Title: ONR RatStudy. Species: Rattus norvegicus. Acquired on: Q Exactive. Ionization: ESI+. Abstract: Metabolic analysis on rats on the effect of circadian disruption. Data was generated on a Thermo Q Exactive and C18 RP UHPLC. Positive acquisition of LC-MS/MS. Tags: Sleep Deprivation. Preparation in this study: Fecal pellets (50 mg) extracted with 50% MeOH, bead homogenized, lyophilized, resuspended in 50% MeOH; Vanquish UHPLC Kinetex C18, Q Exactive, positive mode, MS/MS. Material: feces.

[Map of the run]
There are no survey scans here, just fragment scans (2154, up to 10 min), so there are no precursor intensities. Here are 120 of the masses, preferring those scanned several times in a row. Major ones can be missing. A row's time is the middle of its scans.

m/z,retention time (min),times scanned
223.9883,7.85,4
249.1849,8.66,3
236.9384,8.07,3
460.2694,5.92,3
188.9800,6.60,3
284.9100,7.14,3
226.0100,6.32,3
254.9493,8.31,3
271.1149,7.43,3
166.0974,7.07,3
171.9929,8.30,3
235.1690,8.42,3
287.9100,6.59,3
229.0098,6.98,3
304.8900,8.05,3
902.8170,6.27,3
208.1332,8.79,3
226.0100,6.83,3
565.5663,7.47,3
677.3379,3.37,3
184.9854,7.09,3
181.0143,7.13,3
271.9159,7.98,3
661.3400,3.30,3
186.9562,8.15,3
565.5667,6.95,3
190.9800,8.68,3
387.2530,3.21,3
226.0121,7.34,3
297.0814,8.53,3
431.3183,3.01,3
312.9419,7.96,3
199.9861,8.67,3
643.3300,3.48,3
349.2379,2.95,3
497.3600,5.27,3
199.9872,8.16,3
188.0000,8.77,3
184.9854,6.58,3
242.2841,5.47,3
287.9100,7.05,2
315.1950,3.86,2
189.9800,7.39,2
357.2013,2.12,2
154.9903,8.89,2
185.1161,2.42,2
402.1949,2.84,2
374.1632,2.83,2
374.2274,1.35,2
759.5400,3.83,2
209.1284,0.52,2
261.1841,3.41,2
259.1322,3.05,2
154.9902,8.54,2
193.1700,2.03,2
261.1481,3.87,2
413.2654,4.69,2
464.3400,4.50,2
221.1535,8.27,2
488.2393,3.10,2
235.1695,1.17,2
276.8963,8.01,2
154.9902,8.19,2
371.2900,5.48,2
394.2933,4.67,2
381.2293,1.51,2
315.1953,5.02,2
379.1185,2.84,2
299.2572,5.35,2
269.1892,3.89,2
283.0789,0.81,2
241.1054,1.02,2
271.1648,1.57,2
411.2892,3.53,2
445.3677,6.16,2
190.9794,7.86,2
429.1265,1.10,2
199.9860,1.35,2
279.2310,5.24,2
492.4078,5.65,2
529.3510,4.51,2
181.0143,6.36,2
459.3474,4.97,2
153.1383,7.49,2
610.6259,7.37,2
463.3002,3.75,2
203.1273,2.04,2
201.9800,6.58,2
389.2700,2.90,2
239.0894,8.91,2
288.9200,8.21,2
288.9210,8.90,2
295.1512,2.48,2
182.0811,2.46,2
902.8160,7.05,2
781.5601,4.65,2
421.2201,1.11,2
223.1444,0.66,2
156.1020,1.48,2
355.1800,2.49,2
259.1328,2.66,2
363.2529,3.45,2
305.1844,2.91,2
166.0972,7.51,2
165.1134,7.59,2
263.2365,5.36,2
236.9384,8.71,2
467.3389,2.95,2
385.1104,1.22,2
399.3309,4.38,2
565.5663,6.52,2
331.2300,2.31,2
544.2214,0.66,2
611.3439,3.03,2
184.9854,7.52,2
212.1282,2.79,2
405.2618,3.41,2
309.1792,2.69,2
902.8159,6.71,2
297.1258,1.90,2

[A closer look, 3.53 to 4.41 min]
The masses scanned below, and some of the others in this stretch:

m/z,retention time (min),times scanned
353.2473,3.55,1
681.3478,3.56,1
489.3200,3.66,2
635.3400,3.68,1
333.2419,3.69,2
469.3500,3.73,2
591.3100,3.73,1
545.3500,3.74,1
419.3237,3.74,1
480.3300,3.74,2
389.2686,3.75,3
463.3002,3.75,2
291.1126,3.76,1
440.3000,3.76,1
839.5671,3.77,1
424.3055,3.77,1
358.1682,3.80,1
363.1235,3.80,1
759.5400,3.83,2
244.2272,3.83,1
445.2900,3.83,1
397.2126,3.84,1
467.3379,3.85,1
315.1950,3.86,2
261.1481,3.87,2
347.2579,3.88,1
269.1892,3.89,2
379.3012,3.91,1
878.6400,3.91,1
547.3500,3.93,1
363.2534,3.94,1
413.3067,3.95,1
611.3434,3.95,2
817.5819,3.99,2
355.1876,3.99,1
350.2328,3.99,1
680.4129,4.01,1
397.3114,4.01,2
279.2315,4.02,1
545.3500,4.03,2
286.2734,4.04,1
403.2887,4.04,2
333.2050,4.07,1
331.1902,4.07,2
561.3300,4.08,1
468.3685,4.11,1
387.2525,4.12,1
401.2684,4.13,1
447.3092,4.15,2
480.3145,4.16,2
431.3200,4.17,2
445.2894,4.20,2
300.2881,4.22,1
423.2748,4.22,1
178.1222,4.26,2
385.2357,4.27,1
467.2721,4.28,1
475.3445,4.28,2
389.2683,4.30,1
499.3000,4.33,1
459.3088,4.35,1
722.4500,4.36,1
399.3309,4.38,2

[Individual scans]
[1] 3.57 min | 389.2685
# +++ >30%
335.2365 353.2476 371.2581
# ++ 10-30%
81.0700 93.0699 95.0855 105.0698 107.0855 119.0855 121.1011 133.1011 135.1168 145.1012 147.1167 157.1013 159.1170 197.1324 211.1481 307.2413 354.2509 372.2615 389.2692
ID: Composition C24H37O4+; not identified further. (p = 1.00) Class: Steroids and steroid derivatives.

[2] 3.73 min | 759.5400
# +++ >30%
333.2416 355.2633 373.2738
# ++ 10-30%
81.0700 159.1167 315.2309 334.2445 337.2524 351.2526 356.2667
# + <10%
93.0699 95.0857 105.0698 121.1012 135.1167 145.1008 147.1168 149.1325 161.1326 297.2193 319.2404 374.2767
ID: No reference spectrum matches. No formula scored well. Small ions: 161.1326 C12H17+, 159.1167 C12H15+, 147.1168 C11H15+, 105.0698 C8H9+, 81.0700 C6H9+.

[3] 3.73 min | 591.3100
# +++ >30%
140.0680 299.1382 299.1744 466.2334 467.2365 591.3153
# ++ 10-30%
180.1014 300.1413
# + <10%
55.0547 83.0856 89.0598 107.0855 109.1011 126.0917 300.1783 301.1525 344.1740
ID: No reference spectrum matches. No formula scored well. Small ions: 107.0855 C8H11+, 83.0856 C6H11+.

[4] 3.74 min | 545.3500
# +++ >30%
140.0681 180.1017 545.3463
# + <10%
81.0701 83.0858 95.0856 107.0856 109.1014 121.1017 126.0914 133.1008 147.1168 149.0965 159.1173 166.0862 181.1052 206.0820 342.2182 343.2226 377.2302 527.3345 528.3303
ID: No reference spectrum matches. No formula scored well. Small ions: 109.1014 C8H13+, 107.0856 C8H11+, 95.0856 C7H11+, 83.0858 C6H11+, 81.0701 C6H9+.

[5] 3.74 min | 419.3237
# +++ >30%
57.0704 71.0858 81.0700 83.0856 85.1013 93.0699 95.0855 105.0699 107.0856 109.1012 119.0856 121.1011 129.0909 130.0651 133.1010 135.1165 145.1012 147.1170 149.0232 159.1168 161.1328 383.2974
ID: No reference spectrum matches. No formula scored well. Small ions: 159.1168 C12H15+, 130.0651 C9H8N+, 95.0855 C7H11+, 81.0700 C6H9+, 71.0858 C5H11+. Often a marker: 130.0651 (indole methylene); isomers are possible.

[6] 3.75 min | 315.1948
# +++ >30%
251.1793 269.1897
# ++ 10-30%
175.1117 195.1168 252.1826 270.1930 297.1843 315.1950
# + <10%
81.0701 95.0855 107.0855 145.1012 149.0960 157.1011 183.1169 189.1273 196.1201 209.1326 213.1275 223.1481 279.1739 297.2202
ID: Composition C20H27O3+; not identified further. (p = 1.00) Class: Prenol lipids.

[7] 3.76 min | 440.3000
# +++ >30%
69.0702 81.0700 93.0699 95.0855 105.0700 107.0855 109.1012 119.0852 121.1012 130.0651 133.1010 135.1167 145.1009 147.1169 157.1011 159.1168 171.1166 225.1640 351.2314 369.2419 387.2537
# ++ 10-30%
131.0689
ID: Ion formula probably C24H42NO6+. (p = 0.70)

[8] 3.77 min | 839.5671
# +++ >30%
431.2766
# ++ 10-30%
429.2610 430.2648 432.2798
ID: Composition C48H80NaO10+; not identified further. (p = 1.00)

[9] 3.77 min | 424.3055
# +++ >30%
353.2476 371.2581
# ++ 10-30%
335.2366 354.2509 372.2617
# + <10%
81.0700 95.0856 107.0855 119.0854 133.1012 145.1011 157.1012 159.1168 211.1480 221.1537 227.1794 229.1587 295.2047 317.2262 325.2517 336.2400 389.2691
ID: Likely 3-Dehydrocholic acid, CC(CCC(=O)O)C1CCC2C3C(O)CC4CC(=O)CCC4(C)C3CC(O)C12C or a close isomer (C24H38O5, [M+NH4]+). (p = 0.86).
Structure candidates for C24H38O5 [M+NH4]+, most likely first:
- 38% 3-Dehydrocholic acid, CC(CCC(=O)O)C1CCC2C3C(O)CC4CC(=O)CCC4(C)C3CC(O)C12C
- 62% other

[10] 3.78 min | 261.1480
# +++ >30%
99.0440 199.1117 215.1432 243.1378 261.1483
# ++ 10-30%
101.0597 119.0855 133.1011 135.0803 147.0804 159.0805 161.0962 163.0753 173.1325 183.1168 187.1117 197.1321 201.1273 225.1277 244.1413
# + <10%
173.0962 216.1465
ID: Composition C16H21O3+; not identified further. (p = 1.00)

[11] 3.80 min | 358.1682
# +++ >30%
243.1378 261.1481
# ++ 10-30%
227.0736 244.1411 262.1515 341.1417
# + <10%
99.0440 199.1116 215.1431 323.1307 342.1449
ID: Ion C17H28NO5S+, likely [M+NH4]+ of C17H24O5S; structure open. (p = 0.97)

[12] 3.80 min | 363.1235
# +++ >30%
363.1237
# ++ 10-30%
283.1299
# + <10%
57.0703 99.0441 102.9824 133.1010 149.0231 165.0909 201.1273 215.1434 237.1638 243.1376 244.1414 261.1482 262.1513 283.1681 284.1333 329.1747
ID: Comes out with scan 11, and the two masses fit one molecule, C17H24O5S, as [M+NH4]+ there and [M+Na]+ here. That would make the ion C17H24NaO5S+.

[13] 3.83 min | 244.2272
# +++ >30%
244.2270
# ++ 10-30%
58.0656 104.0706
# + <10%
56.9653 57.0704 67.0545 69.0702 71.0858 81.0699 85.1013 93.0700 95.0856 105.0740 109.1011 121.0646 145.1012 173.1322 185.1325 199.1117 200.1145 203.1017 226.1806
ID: Ion C14H30NO2+, likely [M+H]+ of C14H29NO2; structure open. (p = 0.78). Class: Carboxylic acids and derivatives.
Structure candidates for C14H29NO2 [M+H]+, most likely first:
- 17% carboxymethyl-decyl-dimethylazanium, CCCCCCCCCC[N+](C)(C)CC(=O)[O-]
- 3% CCCCCCCCC(C)NC(CC)C(=O)O (in silico)
- 80% other

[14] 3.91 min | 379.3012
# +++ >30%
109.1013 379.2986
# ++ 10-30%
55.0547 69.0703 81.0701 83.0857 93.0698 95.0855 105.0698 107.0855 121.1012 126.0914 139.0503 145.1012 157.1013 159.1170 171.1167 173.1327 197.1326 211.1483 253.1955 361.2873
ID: Composition C27H39O+; not identified further. May be an in-source fragment. (p = 0.93)

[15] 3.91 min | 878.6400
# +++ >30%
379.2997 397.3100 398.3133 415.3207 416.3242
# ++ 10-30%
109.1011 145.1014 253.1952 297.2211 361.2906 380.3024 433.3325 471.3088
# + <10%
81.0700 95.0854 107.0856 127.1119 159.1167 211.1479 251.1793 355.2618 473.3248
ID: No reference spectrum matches. No formula scored well. Small ions: 159.1167 C12H15+, 145.1014 C11H13+, 127.1119 C8H15O+, 109.1011 C8H13+, 81.0700 C6H9+.

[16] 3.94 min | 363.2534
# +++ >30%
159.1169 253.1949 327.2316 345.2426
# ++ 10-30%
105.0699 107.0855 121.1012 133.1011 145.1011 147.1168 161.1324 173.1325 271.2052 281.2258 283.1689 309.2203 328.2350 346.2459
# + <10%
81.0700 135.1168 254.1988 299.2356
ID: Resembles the [M+H-2H2O]+ spectrum of Varanic acid (CC(CCC(O)C(C)C(=O)O)C1CCC2C3C(O)CC4CC(O)CCC4(C)C3CC(O)C12C, m/z 431.3156); the precursor differs by -C5H8. Ion formula C22H35O4+. Treat the relationship as a lead only.

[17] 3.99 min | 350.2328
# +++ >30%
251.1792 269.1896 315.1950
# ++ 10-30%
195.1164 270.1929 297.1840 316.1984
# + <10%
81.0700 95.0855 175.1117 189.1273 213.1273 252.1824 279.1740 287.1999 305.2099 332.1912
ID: [M+NH4]+ of C20H28O4; a weak lead is CC(C)(O)c1ccc2c(c1)C(O)CC1C(C)(C(=O)O)CCCC21C or something close to it. (p = 0.65).
Structure candidates for C20H28O4 [M+NH4]+, most likely first:
- 28% CC(C)(O)c1ccc2c(c1)C(O)CC1C(C)(C(=O)O)CCCC21C
- 12% CC(CO)c1ccc2c(c1)C(O)CC1C(C)(C(=O)O)CCCC21C
- 5% 1beta,7beta-Dihydroxydehydroabietic acid, CC(C)c1ccc2c(c1)C(O)CC1C(C)(C(=O)O)CCC(O)C21C
- 3% CC(C)(O)c1ccc2c(c1)CCC1C(C)(C(=O)O)CCC(O)C21C
- 3% CC(O)(CO)c1ccc2c(c1)CCC1C(C)(C(=O)O)CCCC21C
- 49% other

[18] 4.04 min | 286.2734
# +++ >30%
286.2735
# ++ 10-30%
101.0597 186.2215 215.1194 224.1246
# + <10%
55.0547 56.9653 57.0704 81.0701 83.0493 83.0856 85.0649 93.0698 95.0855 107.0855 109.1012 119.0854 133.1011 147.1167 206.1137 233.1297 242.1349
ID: Ion C17H36NO2+, likely [M]+ of C17H36NO2; structure open. (p = 0.76). Class: Fatty Acyls.
Structure candidates for C17H36NO2 [M]+, most likely first:
- 19% CCCCCCCCCC[N+](C)(C)CCCCC(=O)O (in silico)
- 81% other

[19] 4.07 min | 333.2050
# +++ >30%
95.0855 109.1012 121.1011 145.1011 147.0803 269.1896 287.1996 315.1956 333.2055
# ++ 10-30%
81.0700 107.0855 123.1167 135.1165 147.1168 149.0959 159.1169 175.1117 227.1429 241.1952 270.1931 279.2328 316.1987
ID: Comes out with scan 17, and the two masses fit one molecule, C20H28O4, as [M+NH4]+ there and [M+H]+ here. So this ion is probably C20H29O4+.

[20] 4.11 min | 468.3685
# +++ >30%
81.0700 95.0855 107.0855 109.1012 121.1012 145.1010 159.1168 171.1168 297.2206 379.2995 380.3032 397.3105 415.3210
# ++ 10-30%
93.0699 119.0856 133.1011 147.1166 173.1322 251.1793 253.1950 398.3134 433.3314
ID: Ion C27H50NO5+, likely [M+NH4]+ of C27H46O5; structure open. (p = 0.93)

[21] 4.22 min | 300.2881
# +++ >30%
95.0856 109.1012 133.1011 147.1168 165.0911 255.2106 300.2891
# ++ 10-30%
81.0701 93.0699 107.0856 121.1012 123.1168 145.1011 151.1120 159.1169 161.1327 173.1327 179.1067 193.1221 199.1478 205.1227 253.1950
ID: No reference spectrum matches. No formula scored well. Small ions: 95.0856 C7H11+, 93.0699 C7H9+, 81.0701 C6H9+.

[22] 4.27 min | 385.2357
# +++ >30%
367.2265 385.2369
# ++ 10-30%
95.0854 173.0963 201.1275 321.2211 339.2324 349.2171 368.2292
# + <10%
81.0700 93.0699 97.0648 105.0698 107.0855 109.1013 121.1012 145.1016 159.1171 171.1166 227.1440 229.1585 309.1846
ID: Level 3: related to the [M+H-2H2O]+ ion of 3-alpha-7-beta-12-keto, CC(CCC(=O)O)C1CCC2C3C(O)CC4CC(O)CCC4(C)C3CC(=O)C12C, with +O -H2 (+13.9793 Da). Ion formula C24H33O4+. Treat the relationship as a lead only.

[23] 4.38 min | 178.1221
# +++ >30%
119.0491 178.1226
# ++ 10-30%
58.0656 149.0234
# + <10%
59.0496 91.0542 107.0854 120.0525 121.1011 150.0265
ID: Composition C11H16NO+; not identified further. (p = 1.00).
Structure candidates for C11H16NO [M]+, most likely first:
- 31% (3-formylphenyl)methyl-trimethylazanium, C[N+](C)(C)Cc1cccc(C=O)c1
- 27% (2-formylphenyl)methyl-trimethylazanium, C[N+](C)(C)Cc1ccccc1C=O
- 16% trimethyl(phenacyl)azanium, C[N+](C)(C)CC(=O)c1ccccc1
- 4% (4-formylphenyl)methyl-trimethylazanium, C[N+](C)(C)Cc1ccc(C=O)cc1
- 22% other

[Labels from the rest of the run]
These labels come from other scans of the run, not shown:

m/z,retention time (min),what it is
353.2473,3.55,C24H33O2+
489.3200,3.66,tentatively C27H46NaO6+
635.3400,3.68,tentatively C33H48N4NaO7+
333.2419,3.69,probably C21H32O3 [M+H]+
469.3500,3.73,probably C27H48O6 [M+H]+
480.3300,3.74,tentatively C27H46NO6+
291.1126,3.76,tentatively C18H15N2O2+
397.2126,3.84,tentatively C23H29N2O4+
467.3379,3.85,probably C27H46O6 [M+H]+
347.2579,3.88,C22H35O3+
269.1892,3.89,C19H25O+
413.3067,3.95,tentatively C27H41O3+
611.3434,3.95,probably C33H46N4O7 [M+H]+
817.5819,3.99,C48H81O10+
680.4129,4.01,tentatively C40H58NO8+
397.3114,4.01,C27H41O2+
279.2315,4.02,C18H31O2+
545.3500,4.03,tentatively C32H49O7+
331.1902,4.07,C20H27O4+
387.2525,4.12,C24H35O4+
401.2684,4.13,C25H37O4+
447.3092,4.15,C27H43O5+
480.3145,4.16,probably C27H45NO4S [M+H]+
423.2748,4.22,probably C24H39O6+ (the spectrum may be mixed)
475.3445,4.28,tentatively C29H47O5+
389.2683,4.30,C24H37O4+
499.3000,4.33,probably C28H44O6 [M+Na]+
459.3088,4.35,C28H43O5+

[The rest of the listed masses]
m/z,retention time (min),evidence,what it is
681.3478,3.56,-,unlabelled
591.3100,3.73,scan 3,unlabelled
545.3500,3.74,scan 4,unlabelled
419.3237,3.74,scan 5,unlabelled
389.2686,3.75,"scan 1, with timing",probably [M+H-H2O]+ of the molecule that gives 424.3055 (likely 3-Dehydrocholic acid or an isomer)
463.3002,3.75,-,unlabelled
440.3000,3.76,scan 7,tentatively C24H42NO6+
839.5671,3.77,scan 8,C48H80NaO10+
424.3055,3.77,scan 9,"likely 3-Dehydrocholic acid or an isomer, C24H38O5 [M+NH4]+"
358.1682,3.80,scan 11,probably C17H24O5S [M+NH4]+
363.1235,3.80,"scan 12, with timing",probably [M+Na]+ of the molecule that gives 358.1682 (C17H24O5S)
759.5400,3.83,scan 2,unlabelled
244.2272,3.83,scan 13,probably C14H29NO2 [M+H]+
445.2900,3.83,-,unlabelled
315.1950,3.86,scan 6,C20H27O3+
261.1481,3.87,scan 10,C16H21O3+
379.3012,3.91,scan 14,probably C27H39O+
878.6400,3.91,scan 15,unlabelled
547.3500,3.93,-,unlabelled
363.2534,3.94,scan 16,C22H35O4+
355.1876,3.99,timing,probably [M+Na]+ of the molecule that gives 350.2328 (C20H28O4)
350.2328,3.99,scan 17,"tentatively CC(C)(O)c1ccc2c(c1)C(O)CC1C(C)(C(=O)O)CCCC21C or an isomer, C20H28O4 [M+NH4]+"
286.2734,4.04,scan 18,probably C17H36NO2 [M]+
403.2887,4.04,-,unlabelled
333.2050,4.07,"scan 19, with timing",probably [M+H]+ of the molecule that gives 350.2328 (C20H28O4)
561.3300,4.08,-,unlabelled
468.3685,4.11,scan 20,probably C27H46O5 [M+NH4]+
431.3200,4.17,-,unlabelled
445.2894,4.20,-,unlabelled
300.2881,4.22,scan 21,unlabelled
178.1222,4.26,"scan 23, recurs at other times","C11H16NO+ (perhaps background, or a peak's tail)"
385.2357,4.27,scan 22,C24H33O4+
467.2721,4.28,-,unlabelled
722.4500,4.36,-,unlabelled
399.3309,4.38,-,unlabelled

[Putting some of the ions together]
- At 3.77 min, 2 masses probably come from one molecule, likely 3-Dehydrocholic acid or an isomer (C24H38O5): 424.3055 [M+NH4]+ and 389.2686 [M+H-H2O]+.
- At 3.80 min, 2 masses probably come from one molecule, C17H24O5S: 358.1682 [M+NH4]+ and 363.1235 [M+Na]+.
- At 3.99 min, 3 masses probably come from one molecule, tentatively CC(C)(O)c1ccc2c(c1)C(O)CC1C(C)(C(=O)O)CCCC21C or an isomer (C20H28O4): 350.2328 [M+NH4]+, 333.2050 [M+H]+ and 355.1876 [M+Na]+.